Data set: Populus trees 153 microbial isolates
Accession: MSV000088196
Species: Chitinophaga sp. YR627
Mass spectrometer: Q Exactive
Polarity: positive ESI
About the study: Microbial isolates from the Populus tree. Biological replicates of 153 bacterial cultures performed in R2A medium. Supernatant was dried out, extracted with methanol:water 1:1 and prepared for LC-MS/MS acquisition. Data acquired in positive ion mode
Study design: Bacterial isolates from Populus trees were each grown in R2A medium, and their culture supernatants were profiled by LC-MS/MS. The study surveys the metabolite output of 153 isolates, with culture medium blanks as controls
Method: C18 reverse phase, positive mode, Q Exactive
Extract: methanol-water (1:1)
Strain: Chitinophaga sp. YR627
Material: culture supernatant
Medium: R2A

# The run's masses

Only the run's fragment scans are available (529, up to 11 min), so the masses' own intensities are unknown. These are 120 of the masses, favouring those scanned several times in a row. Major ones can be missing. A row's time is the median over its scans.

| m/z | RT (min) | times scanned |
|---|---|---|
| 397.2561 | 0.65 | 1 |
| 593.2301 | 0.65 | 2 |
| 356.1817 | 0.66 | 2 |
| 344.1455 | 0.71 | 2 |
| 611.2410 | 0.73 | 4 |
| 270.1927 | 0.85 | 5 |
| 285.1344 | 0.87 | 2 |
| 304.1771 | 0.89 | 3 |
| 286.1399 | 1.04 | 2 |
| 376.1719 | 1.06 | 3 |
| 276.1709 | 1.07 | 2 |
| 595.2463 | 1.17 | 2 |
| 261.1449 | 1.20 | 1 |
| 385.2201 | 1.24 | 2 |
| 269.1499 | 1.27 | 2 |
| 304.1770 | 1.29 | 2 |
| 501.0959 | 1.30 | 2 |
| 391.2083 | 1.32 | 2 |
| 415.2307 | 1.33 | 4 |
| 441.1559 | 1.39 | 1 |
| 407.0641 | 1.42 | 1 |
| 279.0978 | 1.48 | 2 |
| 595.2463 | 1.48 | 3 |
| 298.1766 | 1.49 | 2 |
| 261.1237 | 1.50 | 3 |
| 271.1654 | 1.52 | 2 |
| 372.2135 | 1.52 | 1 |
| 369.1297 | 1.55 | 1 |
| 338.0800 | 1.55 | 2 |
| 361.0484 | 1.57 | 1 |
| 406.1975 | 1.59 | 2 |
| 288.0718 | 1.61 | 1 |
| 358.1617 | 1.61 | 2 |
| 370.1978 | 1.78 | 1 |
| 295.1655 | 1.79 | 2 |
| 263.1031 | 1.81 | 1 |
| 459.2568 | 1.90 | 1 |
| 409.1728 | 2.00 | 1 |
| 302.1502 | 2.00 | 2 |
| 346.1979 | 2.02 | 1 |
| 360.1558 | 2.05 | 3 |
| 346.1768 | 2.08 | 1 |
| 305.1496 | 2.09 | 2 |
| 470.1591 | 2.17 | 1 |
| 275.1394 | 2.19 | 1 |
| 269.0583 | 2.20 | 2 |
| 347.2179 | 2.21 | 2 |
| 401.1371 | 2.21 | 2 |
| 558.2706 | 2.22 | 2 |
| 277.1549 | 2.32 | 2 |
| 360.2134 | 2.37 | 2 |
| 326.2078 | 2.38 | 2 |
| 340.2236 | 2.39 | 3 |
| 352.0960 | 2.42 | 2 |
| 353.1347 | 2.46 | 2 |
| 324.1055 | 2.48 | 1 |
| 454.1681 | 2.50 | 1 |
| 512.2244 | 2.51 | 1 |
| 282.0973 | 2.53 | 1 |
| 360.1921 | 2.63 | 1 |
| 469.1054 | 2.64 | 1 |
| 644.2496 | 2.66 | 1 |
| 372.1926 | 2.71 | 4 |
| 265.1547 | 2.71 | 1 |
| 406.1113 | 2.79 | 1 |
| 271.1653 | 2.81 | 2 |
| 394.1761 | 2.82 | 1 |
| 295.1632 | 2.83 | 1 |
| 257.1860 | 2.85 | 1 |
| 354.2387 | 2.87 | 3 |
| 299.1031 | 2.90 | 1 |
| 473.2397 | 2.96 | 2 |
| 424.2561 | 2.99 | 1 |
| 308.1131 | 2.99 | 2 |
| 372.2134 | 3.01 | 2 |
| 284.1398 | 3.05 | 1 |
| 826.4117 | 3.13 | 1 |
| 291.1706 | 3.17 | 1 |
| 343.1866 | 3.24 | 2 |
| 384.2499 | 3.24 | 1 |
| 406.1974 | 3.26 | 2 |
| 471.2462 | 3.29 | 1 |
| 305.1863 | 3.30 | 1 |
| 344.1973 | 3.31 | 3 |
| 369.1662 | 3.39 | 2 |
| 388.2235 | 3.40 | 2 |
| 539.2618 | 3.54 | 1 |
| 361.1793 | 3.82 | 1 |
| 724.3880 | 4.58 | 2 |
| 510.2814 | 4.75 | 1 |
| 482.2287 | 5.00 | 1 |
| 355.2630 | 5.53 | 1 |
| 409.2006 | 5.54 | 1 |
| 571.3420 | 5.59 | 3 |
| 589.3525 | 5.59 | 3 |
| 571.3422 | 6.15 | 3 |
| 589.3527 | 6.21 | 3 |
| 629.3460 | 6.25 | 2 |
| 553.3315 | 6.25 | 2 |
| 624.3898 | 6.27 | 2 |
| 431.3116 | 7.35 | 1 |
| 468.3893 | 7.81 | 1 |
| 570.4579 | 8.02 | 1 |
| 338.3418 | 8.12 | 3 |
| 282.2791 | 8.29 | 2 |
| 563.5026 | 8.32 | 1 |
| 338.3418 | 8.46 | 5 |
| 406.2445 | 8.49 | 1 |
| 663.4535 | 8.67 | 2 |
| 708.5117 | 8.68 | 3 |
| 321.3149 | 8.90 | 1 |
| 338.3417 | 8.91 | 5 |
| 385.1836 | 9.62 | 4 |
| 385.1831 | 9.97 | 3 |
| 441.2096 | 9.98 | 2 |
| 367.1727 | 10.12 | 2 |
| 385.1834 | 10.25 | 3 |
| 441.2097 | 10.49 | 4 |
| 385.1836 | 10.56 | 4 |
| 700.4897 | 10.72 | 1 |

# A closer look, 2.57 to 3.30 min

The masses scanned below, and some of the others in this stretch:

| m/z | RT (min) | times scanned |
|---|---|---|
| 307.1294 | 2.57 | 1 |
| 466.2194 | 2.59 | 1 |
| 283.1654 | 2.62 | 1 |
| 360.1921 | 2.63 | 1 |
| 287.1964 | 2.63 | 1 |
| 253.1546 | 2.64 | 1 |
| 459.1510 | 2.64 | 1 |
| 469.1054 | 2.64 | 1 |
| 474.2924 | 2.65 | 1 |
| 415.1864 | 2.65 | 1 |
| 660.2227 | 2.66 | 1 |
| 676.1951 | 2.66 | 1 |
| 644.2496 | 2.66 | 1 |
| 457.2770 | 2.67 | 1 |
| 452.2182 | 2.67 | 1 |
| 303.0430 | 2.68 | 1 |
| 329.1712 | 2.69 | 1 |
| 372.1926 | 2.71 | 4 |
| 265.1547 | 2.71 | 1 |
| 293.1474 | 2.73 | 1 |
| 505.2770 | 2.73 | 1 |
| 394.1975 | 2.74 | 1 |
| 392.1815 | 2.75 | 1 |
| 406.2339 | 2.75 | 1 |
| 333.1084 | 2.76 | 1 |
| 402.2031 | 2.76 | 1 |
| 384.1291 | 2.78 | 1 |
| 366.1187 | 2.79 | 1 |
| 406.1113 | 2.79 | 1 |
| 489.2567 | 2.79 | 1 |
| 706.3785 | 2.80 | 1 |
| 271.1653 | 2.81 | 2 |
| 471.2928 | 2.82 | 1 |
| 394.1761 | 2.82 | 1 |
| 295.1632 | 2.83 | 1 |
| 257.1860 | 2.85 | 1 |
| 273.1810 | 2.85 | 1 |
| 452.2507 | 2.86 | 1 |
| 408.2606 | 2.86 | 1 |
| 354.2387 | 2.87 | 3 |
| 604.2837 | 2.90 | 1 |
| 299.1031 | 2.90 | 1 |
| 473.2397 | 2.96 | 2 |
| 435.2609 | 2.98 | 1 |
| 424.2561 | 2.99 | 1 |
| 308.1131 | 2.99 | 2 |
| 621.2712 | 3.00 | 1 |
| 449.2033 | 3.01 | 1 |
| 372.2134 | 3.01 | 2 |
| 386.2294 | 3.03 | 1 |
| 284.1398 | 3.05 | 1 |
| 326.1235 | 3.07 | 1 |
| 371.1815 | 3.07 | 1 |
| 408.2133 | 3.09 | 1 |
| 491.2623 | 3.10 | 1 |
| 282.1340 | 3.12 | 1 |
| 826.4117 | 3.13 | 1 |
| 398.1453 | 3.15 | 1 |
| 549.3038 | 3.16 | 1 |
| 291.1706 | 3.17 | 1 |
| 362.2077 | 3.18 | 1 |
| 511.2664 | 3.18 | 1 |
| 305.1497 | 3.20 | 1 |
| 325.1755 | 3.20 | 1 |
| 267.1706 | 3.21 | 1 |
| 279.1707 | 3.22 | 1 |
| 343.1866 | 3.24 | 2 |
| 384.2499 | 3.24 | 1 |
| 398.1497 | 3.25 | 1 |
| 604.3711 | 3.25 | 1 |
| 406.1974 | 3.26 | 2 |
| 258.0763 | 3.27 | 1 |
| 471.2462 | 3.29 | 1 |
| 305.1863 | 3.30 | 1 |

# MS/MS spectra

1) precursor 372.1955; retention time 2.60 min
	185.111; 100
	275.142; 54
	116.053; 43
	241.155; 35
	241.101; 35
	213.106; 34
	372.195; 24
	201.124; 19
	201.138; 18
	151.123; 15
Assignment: Likely formula C17H29N3O4S ([M+H]+, ion C17H30N3O4S+). A better scan would help confirm this. Confidence 0.76.
Peak assignments: 116.053: C5H10NS+; 151.123: C9H15N2+; 185.111: C9H17N2S+; 201.124: C9H17N2O3+; 201.138: C13H17N2+; 213.106: C10H17N2OS+; 241.101: C11H17N2O2S+; 241.155: C12H21N2O3+; 275.142: C12H23N2O3S+ (loss of C5H7NO); 372.195: C17H30N3O4S+ precursor

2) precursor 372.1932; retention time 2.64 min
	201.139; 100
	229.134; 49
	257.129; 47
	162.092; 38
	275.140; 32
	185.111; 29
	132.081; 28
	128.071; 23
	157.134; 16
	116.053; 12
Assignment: Likely formula C20H25N3O4 ([M+H]+, ion C20H26N3O4+). A better scan would help confirm this. Confidence 0.79.
Peak assignments: 128.071: C6H10NO2+; 132.081: C9H10N+; 157.134: C8H17N2O+; 162.092: C10H12NO+; 201.139: C13H17N2+; 229.134: C14H17N2O+; 257.129: C15H17N2O2+; 275.140: C15H19N2O3+ (loss of C5H7NO)

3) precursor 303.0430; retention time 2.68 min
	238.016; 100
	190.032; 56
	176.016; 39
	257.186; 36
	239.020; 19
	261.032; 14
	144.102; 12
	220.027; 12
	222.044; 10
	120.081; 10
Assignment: Neutral losses: C2H2O to 261.032.

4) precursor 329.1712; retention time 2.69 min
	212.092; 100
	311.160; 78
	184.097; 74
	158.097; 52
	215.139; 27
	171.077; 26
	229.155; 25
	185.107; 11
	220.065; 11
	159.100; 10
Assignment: Likely formula C15H24N2O6 ([M+H]+, ion C15H25N2O6+). Confidence 0.99.
Peak assignments: 158.097: C11H12N+; 171.077: C7H11N2O3+; 184.097: C9H14NO3+; 185.107: C12H13N2+; 212.092: C10H14NO4+; 215.139: C10H19N2O3+; 229.155: C11H21N2O3+; 311.160: C15H23N2O5+ (loss of H2O)

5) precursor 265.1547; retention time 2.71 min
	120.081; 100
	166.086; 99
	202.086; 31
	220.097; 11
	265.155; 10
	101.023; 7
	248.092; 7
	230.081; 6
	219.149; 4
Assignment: Likely formula C14H20N2O3 ([M+H]+, ion C14H21N2O3+). Confidence 0.98. Likely class: Carboxylic acids and derivatives.
Candidates for C14H20N2O3 [M+H]+, with the chance of each: Valylphenylalanine, CC(C)C(N)C(=O)NC(Cc1ccccc1)C(=O)O 14%; 2-(5-aminopentanoylamino)-3-phenylpropanoic acid, NCCCCC(=O)NC(Cc1ccccc1)C(=O)O 4%; none of these 82%
Peak assignments: 101.023: C4H5O3+; 120.081: C8H10N+; 166.086: C9H12NO2+ (loss of C5H9NO); 202.086: C12H12NO2+; 219.149: C13H19N2O+ (loss of CH2O2); 220.097: C12H14NO3+ (loss of C2H7N); 265.155: C14H21N2O3+ precursor

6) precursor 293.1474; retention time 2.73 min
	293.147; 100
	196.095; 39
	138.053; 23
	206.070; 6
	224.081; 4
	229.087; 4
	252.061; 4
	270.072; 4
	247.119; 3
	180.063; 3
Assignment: Likely formula C13H22N2O4 ([M+Na]+, ion C13H22N2NaO4+). This ion alone may not settle the call. Confidence 0.93.
Peak assignments: 138.053: C5H9NNaO2+; 180.063: C7H11NNaO3+; 196.095: C8H15NNaO3+ (loss of C5H7NO); 293.147: C13H22N2NaO4+ precursor

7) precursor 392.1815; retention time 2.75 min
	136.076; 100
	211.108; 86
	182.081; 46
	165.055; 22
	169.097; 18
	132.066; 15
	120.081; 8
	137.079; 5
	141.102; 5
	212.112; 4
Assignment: Likely formula C19H25N3O6 ([M+H]+, ion C19H26N3O6+). Confidence 0.79.
Peak assignments: 120.081: C8H10N+; 132.066: C5H10NO3+; 136.076: C8H10NO+; 141.102: C7H13N2O+; 165.055: C9H9O3+; 169.097: C8H13N2O2+; 182.081: C9H12NO3+; 211.108: C10H15N2O3+

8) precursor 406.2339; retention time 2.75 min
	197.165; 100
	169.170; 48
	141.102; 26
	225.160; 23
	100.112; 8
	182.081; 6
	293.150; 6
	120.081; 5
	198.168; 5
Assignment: Likely formula C21H31N3O5 ([M+H]+, ion C21H32N3O5+). Confidence 0.95.
Peak assignments: 100.112: C6H14N+; 120.081: C8H10N+; 141.102: C7H13N2O+; 169.170: C10H21N2+; 182.081: C9H12NO3+; 197.165: C11H21N2O+; 225.160: C12H21N2O2+; 293.150: C15H21N2O4+

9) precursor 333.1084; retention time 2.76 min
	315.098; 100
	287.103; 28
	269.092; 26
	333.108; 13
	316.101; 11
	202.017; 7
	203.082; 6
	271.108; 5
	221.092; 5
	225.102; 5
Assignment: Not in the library, but it fragments like Malonyltryptophan (O=C(O)CC(=O)NC(Cc1c[nH]c2ccccc12)C(=O)O) offset by +42.0106 = +C2H2O. So [M+H]+ of C16H16N2O6. Treat the relationship as a lead only.
Peak assignments: 269.092: C15H13N2O3+ (loss of CH2O2 + H2O); 271.108: C15H15N2O3+ (loss of CH2O3); 287.103: C15H15N2O4+ (loss of CH2O2); 315.098: C16H15N2O5+ (loss of H2O); 333.108: C16H17N2O6+ precursor

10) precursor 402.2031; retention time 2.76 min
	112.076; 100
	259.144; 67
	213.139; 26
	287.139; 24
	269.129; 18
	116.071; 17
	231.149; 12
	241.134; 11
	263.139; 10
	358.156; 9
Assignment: Likely formula C21H27N3O5 ([M+H]+, ion C21H28N3O5+). Confidence 0.95.
Peak assignments: 112.076: C6H10NO+; 116.071: C5H10NO2+; 213.139: C14H17N2+; 231.149: C14H19N2O+; 241.134: C15H17N2O+; 259.144: C15H19N2O2+; 263.139: C14H19N2O3+; 269.129: C16H17N2O2+; 287.139: C16H19N2O3+

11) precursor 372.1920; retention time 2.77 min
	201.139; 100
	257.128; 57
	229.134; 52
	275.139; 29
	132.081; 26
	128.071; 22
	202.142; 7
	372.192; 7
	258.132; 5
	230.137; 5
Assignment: Likely formula C20H25N3O4 ([M+H]+, ion C20H26N3O4+). Confidence 0.98.
Peak assignments: 128.071: C6H10NO2+; 132.081: C9H10N+; 201.139: C13H17N2+; 229.134: C14H17N2O+; 257.128: C15H17N2O2+; 275.139: C15H19N2O3+ (loss of C5H7NO); 372.192: C20H26N3O4+ precursor

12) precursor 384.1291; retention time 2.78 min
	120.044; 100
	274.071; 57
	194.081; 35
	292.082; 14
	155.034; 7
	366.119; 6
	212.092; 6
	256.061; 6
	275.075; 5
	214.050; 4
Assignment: Best ion formula, uncertain: C17H22NO9+. Confidence 0.51.
Peak assignments: 120.044: C7H6NO+; 155.034: C7H7O4+; 194.081: C10H12NO3+; 212.092: C10H14NO4+; 256.061: C14H10NO4+; 274.071: C14H12NO5+; 292.082: C14H14NO6+ (loss of C3H8O3); 366.119: C17H20NO8+ (loss of H2O)

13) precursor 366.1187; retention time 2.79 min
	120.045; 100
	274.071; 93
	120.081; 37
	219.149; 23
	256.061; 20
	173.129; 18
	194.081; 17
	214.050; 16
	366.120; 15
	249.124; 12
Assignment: Fragments with one fitting formula: 173.129 C8H17N2O2+, 120.081 C8H10N+.

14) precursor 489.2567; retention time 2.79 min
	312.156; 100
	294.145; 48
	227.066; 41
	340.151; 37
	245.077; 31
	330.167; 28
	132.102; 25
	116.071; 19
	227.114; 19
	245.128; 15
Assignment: Likely formula C21H36N4O9 ([M+H]+, ion C21H37N4O9+). Confidence 0.96.
Peak assignments: 116.071: C5H10NO2+; 132.102: C6H14NO2+; 227.066: C9H11N2O5+; 227.114: C9H15N4O3+; 245.077: C9H13N2O6+; 245.128: C14H17N2O2+; 294.145: C14H20N3O4+; 312.156: C14H22N3O5+; 330.167: C14H24N3O6+; 340.151: C15H22N3O6+

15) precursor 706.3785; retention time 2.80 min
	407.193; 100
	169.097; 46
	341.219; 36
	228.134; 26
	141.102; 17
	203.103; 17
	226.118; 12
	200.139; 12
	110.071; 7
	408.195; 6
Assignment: Fragments with one fitting formula: 169.097 C8H13N2O2+, 141.102 C7H13N2O+, 110.071 C5H8N3+.

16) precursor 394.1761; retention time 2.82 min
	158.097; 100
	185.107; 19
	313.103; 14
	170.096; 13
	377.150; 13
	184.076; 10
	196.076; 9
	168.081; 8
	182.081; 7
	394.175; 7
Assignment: Likely formula C22H23N3O4 ([M+H]+, ion C22H24N3O4+). Confidence 0.99.
Candidates for C22H23N3O4 [M+H]+, with the chance of each: CC1NC(C(=O)NC(Cc2ccc(O)cc2)C(=O)O)Cc2c1[nH]c1ccccc21 (in silico) 16%; none of these 84%
Peak assignments: 158.097: C11H12N+; 168.081: C12H10N+; 170.096: C12H12N+; 182.081: C9H12NO3+; 184.076: C12H10NO+; 185.107: C12H13N2+; 196.076: C13H10NO+; 377.150: C22H21N2O4+ (loss of NH3); 394.175: C22H24N3O4+ precursor

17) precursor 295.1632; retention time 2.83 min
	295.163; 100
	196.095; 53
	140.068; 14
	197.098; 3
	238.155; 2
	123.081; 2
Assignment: Best ion formula, uncertain: C13H24N2NaO4+. Confidence 0.71.
Peak assignments: 123.081: C8H11O+; 140.068: C5H11NNaO2+; 196.095: C8H15NNaO3+ (loss of C5H9NO); 295.163: C13H24N2NaO4+ precursor

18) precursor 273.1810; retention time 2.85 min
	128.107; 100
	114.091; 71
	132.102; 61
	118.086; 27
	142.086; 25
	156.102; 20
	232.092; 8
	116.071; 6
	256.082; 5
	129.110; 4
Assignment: Likely formula C13H24N2O4 ([M+H]+, ion C13H25N2O4+). Confidence 0.99.
Peak assignments: 114.091: C6H12NO+; 116.071: C5H10NO2+; 118.086: C5H12NO2+; 128.107: C7H14NO+; 132.102: C6H14NO2+; 142.086: C7H12NO2+; 156.102: C8H14NO2+

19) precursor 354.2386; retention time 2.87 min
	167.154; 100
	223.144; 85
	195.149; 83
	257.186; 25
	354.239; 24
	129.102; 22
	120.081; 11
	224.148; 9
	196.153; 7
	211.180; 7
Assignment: Likely formula C18H31N3O4 ([M+H]+, ion C18H32N3O4+). Confidence 0.90.
Peak assignments: 120.081: C8H10N+; 129.102: C6H13N2O+; 167.154: C10H19N2+; 195.149: C11H19N2O+; 211.180: C12H23N2O+; 223.144: C12H19N2O2+; 257.186: C13H25N2O3+ (loss of C5H7NO); 354.239: C18H32N3O4+ precursor

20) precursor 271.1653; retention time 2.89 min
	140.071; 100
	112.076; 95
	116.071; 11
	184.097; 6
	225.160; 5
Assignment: Appears at about the same time as scan 6, and the two masses fit one molecule, C13H22N2O4, as [M+Na]+ there and [M+H]+ here. The ion is then C13H23N2O4+.
Peak assignments: 112.076: C6H10NO+; 116.071: C5H10NO2+; 140.071: C7H10NO2+; 184.097: C9H14NO3+ (loss of C4H9NO); 225.160: C12H21N2O2+ (loss of CH2O2)

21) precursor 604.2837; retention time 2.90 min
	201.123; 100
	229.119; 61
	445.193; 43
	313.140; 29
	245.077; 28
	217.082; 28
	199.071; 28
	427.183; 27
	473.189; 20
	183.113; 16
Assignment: Likely formula C25H41N5O12 ([M+H]+, ion C25H42N5O12+). Confidence 0.99.
Peak assignments: 183.113: C9H15N2O2+; 199.071: C8H11N2O4+; 201.123: C9H17N2O3+; 217.082: C8H13N2O5+; 229.119: C10H17N2O4+; 245.077: C9H13N2O6+; 313.140: C14H21N2O6+; 427.183: C18H27N4O8+; 445.193: C18H29N4O9+; 473.189: C19H29N4O10+

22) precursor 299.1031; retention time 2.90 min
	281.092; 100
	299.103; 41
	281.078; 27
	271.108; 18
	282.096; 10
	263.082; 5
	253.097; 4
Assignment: Likely formula C16H14N2O4 ([M+H]+, ion C16H15N2O4+). Confidence 0.93.
Candidates for C16H14N2O4 [M+H]+, with the chance of each: O=C(O)CCCc1nc(C(=O)O)cc2c1[nH]c1ccccc12 (in silico) 17%; none of these 83%
Peak assignments: 253.097: C15H13N2O2+ (loss of CH2O2); 263.082: C16H11N2O2+ (loss of 2 H2O); 271.108: C15H15N2O3+ (loss of CO); 281.092: C16H13N2O3+ (loss of H2O); 299.103: C16H15N2O4+ precursor

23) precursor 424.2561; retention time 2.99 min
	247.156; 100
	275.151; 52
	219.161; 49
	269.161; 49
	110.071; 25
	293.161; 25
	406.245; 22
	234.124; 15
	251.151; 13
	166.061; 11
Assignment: Likely formula C20H33N5O5 ([M+H]+, ion C20H34N5O5+). Confidence 0.95.
Peak assignments: 110.071: C5H8N3+; 166.061: C7H8N3O2+; 219.161: C12H19N4+; 234.124: C12H16N3O2+; 247.156: C13H19N4O+; 251.151: C12H19N4O2+; 269.161: C12H21N4O3+; 275.151: C14H19N4O2+; 293.161: C14H21N4O3+; 406.245: C20H32N5O4+ (loss of H2O)

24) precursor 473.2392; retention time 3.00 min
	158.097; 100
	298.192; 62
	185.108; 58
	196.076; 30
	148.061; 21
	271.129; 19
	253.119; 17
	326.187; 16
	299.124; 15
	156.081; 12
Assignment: Likely formula C24H32N4O6 ([M+H]+, ion C24H33N4O6+). Confidence 0.98.
Peak assignments: 148.061: C5H10NO4+; 156.081: C11H10N+; 158.097: C11H12N+; 185.108: C12H13N2+; 196.076: C13H10NO+; 253.119: C12H17N2O4+; 271.129: C12H19N2O5+; 298.192: C18H24N3O+; 299.124: C13H19N2O6+; 326.187: C19H24N3O2+

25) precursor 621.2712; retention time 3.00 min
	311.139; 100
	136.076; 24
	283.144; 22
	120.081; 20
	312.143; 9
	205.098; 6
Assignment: The ion is C36H37N4O6+. Confidence 0.99. Likely class: Carboxylic acids and derivatives.
Peak assignments: 120.081: C8H10N+; 136.076: C8H10NO+; 205.098: C11H13N2O2+; 283.144: C17H19N2O2+; 311.139: C18H19N2O3+

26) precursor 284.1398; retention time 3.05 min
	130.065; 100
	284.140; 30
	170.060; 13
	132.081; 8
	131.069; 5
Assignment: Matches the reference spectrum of cyclo(L-Trp-L-Pro). Formula C16H17N3O2, ion [M+H]+, structure O=C1NC(Cc2c[nH]c3ccccc23)C(=O)N2CCCC12.
Peak assignments: 130.065: C9H8N+ indolylmethyl (quinolinium); 132.081: C9H10N+; 170.060: C11H8NO+; 284.140: C16H18N3O2+ precursor

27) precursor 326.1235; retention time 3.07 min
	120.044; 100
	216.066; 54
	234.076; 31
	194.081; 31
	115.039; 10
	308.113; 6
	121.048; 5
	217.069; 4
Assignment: Likely formula C15H19NO7 ([M+H]+, ion C15H20NO7+). Confidence 1.00.
Candidates for C15H19NO7 [M+H]+, with the chance of each: O=C(O)CCCC(=O)Nc1ccccc1C(=O)OCC(O)CO (in silico) 21%; none of these 79%
Peak assignments: 115.039: C5H7O3+; 120.044: C7H6NO+; 194.081: C10H12NO3+; 216.066: C12H10NO3+; 234.076: C12H12NO4+ (loss of C3H8O3); 308.113: C15H18NO6+ (loss of H2O)

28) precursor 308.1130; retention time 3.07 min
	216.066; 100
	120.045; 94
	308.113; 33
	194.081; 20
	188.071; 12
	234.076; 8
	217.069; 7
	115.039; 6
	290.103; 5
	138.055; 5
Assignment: Elutes with scan 27, and together they fit one molecule, C15H19NO7, as [M+H]+ there and [M+H-H2O]+ here. That would make the ion C15H18NO6+.
Peak assignments: 115.039: C5H7O3+; 120.045: C7H6NO+; 138.055: C7H8NO2+; 188.071: C11H10NO2+; 194.081: C10H12NO3+; 216.066: C12H10NO3+ (loss of C3H8O3); 234.076: C12H12NO4+ (loss of C3H6O2); 290.103: C15H16NO5+ (loss of H2O); 308.113: C15H18NO6+ precursor

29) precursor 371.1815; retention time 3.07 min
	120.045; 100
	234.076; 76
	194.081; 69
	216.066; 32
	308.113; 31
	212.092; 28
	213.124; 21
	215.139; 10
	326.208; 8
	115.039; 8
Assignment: Likely formula C17H23NO7 ([M+NH4]+, ion C17H27N2O7+). A better scan would help confirm this. Confidence 0.90.
Peak assignments: 115.039: C5H7O3+; 120.045: C7H6NO+; 194.081: C10H12NO3+; 212.092: C10H14NO4+; 213.124: C10H17N2O3+; 215.139: C10H19N2O3+; 308.113: C15H18NO6+

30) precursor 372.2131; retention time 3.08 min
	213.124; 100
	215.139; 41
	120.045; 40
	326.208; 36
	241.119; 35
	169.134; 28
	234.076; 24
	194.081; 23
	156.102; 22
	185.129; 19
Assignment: Likely formula C17H29N3O6 ([M+H]+, ion C17H30N3O6+). Confidence 0.92.
Peak assignments: 120.045: C7H6NO+; 156.102: C8H14NO2+; 169.134: C9H17N2O+; 185.129: C9H17N2O2+; 194.081: C10H12NO3+; 213.124: C10H17N2O3+; 215.139: C10H19N2O3+; 241.119: C11H17N2O4+; 326.208: C16H28N3O4+ (loss of CH2O2)

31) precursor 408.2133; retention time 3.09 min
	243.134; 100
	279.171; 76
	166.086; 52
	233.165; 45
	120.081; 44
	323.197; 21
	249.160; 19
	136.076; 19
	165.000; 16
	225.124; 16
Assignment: Likely formula C20H29N3O6 ([M+H]+, ion C20H30N3O6+). Confidence 0.96.
Peak assignments: 120.081: C8H10N+; 136.076: C8H10NO+; 166.086: C9H12NO2+; 225.124: C11H17N2O3+; 233.165: C14H21N2O+; 243.134: C11H19N2O4+; 249.160: C14H21N2O2+; 279.171: C15H23N2O3+; 323.197: C17H27N2O4+ (loss of C3H3NO2)

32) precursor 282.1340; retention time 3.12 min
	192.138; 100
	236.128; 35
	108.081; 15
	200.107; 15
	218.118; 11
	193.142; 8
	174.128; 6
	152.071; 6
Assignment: Best ion formula, uncertain: C14H20NO5+. Confidence 0.73.
Peak assignments: 108.081: C7H10N+; 152.071: C8H10NO2+; 174.128: C12H16N+; 192.138: C12H18NO+ (loss of C2H2O4); 200.107: C13H14NO+; 218.118: C13H16NO2+ (loss of CH2O2 + H2O); 236.128: C13H18NO3+ (loss of CH2O2)

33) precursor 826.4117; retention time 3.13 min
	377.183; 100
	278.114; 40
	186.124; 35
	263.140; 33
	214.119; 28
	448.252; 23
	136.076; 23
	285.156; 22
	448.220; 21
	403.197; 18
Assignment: Best ion formula, uncertain: C42H57N7NaO9+. Confidence 0.58.
Candidates for C42H57N7O9 [M+Na]+, with the chance of each: CC=C1NC(=O)C(C)NC(=O)C(C(C)C)NC(=O)C(NC(=O)C(Cc2ccccc2)NC(=O)C(CC(C)C)NC(=O)C(Cc2ccccc2)NC(C)=O)C(C)OC1=O 44%; none of these 56%
Peak assignments: 136.076: C8H10NO+; 186.124: C8H16N3O2+; 214.119: C9H16N3O3+; 263.140: C14H19N2O3+; 278.114: C13H16N3O4+; 285.156: C12H21N4O4+

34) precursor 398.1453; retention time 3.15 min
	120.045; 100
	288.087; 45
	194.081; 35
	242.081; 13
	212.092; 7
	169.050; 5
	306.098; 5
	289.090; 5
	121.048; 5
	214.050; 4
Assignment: Tentative formulas, best first: C18H24NO9+, score 0.82. Assuming C18H24NO9+: peaks explained: 306.098 C15H16NO6+, 288.087 C15H14NO5+, 214.050 C12H8NO3+, 212.092 C10H14NO4+, 194.081 C10H12NO3+, 169.050 C8H9O4+, 120.045 C7H6NO+.

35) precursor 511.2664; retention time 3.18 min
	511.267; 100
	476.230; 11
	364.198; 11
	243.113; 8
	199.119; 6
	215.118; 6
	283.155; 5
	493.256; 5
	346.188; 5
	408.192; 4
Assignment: Likely formula C26H34N6O5 ([M+H]+, ion C26H35N6O5+). Confidence 0.99.
Peak assignments: 199.119: C8H15N4O2+; 215.118: C13H15N2O+; 243.113: C14H15N2O2+; 283.155: C16H19N4O+; 346.188: C17H24N5O3+; 364.198: C17H26N5O4+; 408.192: C23H26N3O4+; 476.230: C26H30N5O4+ (loss of H2O + NH3); 493.256: C26H33N6O4+ (loss of H2O); 511.267: C26H35N6O5+ precursor

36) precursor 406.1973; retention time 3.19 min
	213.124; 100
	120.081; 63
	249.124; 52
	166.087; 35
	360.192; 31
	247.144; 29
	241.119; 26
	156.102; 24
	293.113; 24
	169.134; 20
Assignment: Likely formula C20H27N3O6 ([M+H]+, ion C20H28N3O6+). Confidence 0.97.
Peak assignments: 120.081: C8H10N+; 156.102: C8H14NO2+; 166.087: C9H12NO2+; 169.134: C9H17N2O+; 213.124: C10H17N2O3+; 241.119: C11H17N2O4+; 247.144: C14H19N2O2+; 249.124: C13H17N2O3+; 293.113: C14H17N2O5+; 360.192: C19H26N3O4+ (loss of CH2O2)

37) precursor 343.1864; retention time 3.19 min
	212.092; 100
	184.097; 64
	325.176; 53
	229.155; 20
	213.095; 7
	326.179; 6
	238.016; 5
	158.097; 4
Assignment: Likely formula C16H26N2O6 ([M+H]+, ion C16H27N2O6+). Confidence 0.99.
Candidates for C16H26N2O6 [M+H]+, with the chance of each: CCC(C)C(NC(=O)C1CCCN1C(=O)CCCC(=O)O)C(=O)O (in silico) 7%; CC(C)CC(NC(=O)C1CCCN1C(=O)CCCC(=O)O)C(=O)O (in silico) 5%; none of these 88%
Peak assignments: 158.097: C11H12N+; 184.097: C9H14NO3+; 212.092: C10H14NO4+; 229.155: C11H21N2O3+; 325.176: C16H25N2O5+ (loss of H2O)

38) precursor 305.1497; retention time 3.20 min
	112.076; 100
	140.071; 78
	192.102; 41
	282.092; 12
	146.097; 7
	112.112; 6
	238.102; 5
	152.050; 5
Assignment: Likely formula C16H20N2O4 ([M+H]+, ion C16H21N2O4+). Confidence 0.99.
Candidates for C16H20N2O4 [M+H]+, with the chance of each: CC(=O)N1CCCC1C(=O)NC(Cc1ccccc1)C(=O)O 28%; CC(=O)NC(Cc1ccccc1)C(=O)N1CCCC1C(=O)O 6%; none of these 66%
Peak assignments: 112.076: C6H10NO+; 112.112: C7H14N+; 140.071: C7H10NO2+; 146.097: C10H12N+; 152.050: C11H6N+; 192.102: C11H14NO2+

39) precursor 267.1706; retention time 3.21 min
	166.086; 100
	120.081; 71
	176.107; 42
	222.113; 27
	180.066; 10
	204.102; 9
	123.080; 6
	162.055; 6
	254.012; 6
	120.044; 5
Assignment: Likely 2-pentanamido-3-phenylpropanoic acid, CCCCC(=O)NC(Cc1ccccc1)C(=O)O or a close isomer (C14H19NO3, [M+NH4]+). Confidence 0.76.
Candidates for C14H19NO3 [M+NH4]+, with the chance of each: 2-pentanamido-3-phenylpropanoic acid, CCCCC(=O)NC(Cc1ccccc1)C(=O)O 42%; isovalerylphenylalanine*, CC(C)CC(=O)NC(Cc1ccccc1)C(=O)O 7%; 2-methylbutyrylphenylalanine, CCC(C)C(=O)NC(Cc1ccccc1)C(=O)O 4%; none of these 47%
Peak assignments: 120.044: C7H6NO+; 120.081: C8H10N+; 123.080: C8H11O+; 166.086: C9H12NO2+; 176.107: C11H14NO+ (loss of C3H9NO2); 180.066: C9H10NO3+ (loss of C5H13N); 204.102: C12H14NO2+; 222.113: C12H16NO3+ (loss of C2H7N)

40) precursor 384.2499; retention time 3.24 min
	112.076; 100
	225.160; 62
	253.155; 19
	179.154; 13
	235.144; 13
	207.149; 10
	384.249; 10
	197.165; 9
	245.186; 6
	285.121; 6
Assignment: Likely formula C19H33N3O5 ([M+H]+, ion C19H34N3O5+). Confidence 0.99.
Peak assignments: 112.076: C6H10NO+; 179.154: C11H19N2+; 197.165: C11H21N2O+; 207.149: C12H19N2O+; 225.160: C12H21N2O2+; 235.144: C13H19N2O2+; 245.186: C12H25N2O3+; 253.155: C13H21N2O3+; 384.249: C19H34N3O5+ precursor

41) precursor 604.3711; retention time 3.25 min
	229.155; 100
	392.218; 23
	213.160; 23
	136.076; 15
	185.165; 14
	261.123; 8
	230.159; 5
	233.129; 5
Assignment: Likely formula C31H49N5O7 ([M+H]+, ion C31H50N5O7+). Confidence 0.72.
Candidates for C31H49N5O7 [M+H]+, with the chance of each: CCC(C)C(NC(=O)C1CCCN1C(=O)C(Cc1ccc(O)cc1)NC(=O)C(CC(C)C)NC(=O)C(N)C(C)C)C(=O)O (in silico) 11%; CCC(C)C(NC(=O)C1CCCN1C(=O)C(NC(=O)C(Cc1ccc(O)cc1)NC(=O)C(N)CC(C)C)C(C)C)C(=O)O (in silico) 3%; none of these 86%
Peak assignments: 136.076: C8H10NO+; 185.165: C10H21N2O+; 213.160: C11H21N2O2+; 229.155: C11H21N2O3+; 233.129: C13H17N2O2+; 261.123: C14H17N2O3+; 392.218: C20H30N3O5+

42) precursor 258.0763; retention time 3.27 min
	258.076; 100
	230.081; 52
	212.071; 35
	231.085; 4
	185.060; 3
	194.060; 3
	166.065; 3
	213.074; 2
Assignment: Likely formula C14H11NO4 ([M+H]+, ion C14H12NO4+). Confidence 1.00.
Peak assignments: 166.065: C12H8N+ (loss of C2H4O4); 185.060: C12H9O2+ (loss of C2H3NO2); 194.060: C13H8NO+ (loss of CH2O2 + H2O); 212.071: C13H10NO2+ (loss of CH2O2); 230.081: C13H12NO3+ (loss of CO); 258.076: C14H12NO4+ precursor

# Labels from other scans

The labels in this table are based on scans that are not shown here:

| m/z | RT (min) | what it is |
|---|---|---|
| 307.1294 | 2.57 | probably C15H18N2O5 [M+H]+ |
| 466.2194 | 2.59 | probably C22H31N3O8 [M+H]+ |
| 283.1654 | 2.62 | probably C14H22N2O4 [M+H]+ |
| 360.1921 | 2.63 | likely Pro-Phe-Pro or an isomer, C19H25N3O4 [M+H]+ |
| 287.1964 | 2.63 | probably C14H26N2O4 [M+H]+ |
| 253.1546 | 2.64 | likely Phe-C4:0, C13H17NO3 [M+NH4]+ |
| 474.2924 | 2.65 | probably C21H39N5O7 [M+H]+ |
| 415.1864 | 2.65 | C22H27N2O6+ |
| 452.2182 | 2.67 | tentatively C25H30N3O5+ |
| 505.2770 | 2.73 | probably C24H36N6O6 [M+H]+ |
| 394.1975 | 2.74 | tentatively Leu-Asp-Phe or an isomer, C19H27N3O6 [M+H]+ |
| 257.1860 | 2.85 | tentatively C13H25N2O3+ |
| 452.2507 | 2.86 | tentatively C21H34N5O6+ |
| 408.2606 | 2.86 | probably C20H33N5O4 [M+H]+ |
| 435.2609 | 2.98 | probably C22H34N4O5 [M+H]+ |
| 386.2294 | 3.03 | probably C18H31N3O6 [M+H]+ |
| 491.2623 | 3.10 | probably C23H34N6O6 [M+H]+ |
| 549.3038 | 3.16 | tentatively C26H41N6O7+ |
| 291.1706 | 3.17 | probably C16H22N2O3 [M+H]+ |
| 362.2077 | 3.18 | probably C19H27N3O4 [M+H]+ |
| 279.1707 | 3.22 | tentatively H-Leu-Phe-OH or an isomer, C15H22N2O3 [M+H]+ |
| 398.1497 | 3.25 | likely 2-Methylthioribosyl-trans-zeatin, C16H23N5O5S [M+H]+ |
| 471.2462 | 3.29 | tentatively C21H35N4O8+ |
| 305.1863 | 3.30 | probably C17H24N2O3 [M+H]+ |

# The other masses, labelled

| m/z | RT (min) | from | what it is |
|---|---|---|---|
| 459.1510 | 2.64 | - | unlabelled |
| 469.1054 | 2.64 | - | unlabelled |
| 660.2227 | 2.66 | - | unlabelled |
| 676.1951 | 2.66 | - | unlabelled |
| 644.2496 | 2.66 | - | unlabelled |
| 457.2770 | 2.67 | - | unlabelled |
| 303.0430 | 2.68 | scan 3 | unlabelled |
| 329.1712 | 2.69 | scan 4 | probably C15H24N2O6 [M+H]+ |
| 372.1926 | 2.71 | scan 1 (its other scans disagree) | probably C17H29N3O4S [M+H]+ |
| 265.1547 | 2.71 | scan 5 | probably C14H20N2O3 [M+H]+ |
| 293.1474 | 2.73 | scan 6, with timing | probably [M+Na]+ of the molecule that gives 271.1653 (C13H22N2O4) |
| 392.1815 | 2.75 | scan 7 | probably C19H25N3O6 [M+H]+ |
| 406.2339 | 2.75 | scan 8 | probably C21H31N3O5 [M+H]+ |
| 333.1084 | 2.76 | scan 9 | probably C16H16N2O6 [M+H]+ |
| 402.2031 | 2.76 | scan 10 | probably C21H27N3O5 [M+H]+ |
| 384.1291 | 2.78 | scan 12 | tentatively C17H22NO9+ |
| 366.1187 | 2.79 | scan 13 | unlabelled |
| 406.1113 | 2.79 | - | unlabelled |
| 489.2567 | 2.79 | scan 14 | probably C21H36N4O9 [M+H]+ |
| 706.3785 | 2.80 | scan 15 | unlabelled |
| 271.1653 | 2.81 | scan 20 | probably C13H22N2O4 [M+H]+ |
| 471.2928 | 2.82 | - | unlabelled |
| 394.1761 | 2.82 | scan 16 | probably C22H23N3O4 [M+H]+ |
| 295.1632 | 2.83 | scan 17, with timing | probably [M+Na]+ of the molecule that gives 273.1810 (C13H24N2O4) |
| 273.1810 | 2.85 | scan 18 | probably C13H24N2O4 [M+H]+ |
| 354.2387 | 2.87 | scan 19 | probably C18H31N3O4 [M+H]+ |
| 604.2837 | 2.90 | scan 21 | probably C25H41N5O12 [M+H]+ |
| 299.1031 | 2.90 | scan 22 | probably C16H14N2O4 [M+H]+ |
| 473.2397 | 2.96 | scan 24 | probably C24H32N4O6 [M+H]+ |
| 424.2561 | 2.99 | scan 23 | probably C20H33N5O5 [M+H]+ |
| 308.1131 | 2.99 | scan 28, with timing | probably [M+H-H2O]+ of the molecule that gives 326.1235 (C15H19NO7) |
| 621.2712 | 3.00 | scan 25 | C36H37N4O6+ |
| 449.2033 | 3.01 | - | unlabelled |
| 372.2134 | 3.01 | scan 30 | probably C17H29N3O6 [M+H]+ |
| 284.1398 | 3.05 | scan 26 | putatively cyclo(L-Trp-L-Pro), C16H17N3O2 [M+H]+ |
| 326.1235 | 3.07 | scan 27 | probably C15H19NO7 [M+H]+ |
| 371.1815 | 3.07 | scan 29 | probably C17H23NO7 [M+NH4]+ |
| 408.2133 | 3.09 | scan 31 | probably C20H29N3O6 [M+H]+ |
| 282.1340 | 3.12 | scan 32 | tentatively C14H20NO5+ |
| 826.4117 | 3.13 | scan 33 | tentatively C42H57N7NaO9+ |
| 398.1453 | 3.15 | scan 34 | unlabelled |
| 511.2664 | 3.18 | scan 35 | probably C26H34N6O5 [M+H]+ |
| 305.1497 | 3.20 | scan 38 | probably C16H20N2O4 [M+H]+ |
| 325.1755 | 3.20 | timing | probably [M+H-H2O]+ of the molecule that gives 343.1866 (C16H26N2O6) |
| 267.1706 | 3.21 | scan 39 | likely 2-pentanamido-3-phenylpropanoic acid or an isomer, C14H19NO3 [M+NH4]+ |
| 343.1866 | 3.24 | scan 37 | probably C16H26N2O6 [M+H]+ |
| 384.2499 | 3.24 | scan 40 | probably C19H33N3O5 [M+H]+ |
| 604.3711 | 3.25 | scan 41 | probably C31H49N5O7 [M+H]+ |
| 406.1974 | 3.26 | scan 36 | probably C20H27N3O6 [M+H]+ |
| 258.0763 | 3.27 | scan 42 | probably C14H11NO4 [M+H]+ |

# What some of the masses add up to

- At 2.81 min, 2 masses probably come from one molecule, C13H22N2O4: 271.1653 [M+H]+ and 293.1474 [M+Na]+.
- At 2.85 min, 2 masses probably come from one molecule, C13H24N2O4: 273.1810 [M+H]+ and 295.1632 [M+Na]+.
- At 3.07 min, 2 masses probably come from one molecule, C15H19NO7: 326.1235 [M+H]+ and 308.1131 [M+H-H2O]+.
- At 3.24 min, 2 masses probably come from one molecule, C16H26N2O6: 343.1866 [M+H]+ and 325.1755 [M+H-H2O]+.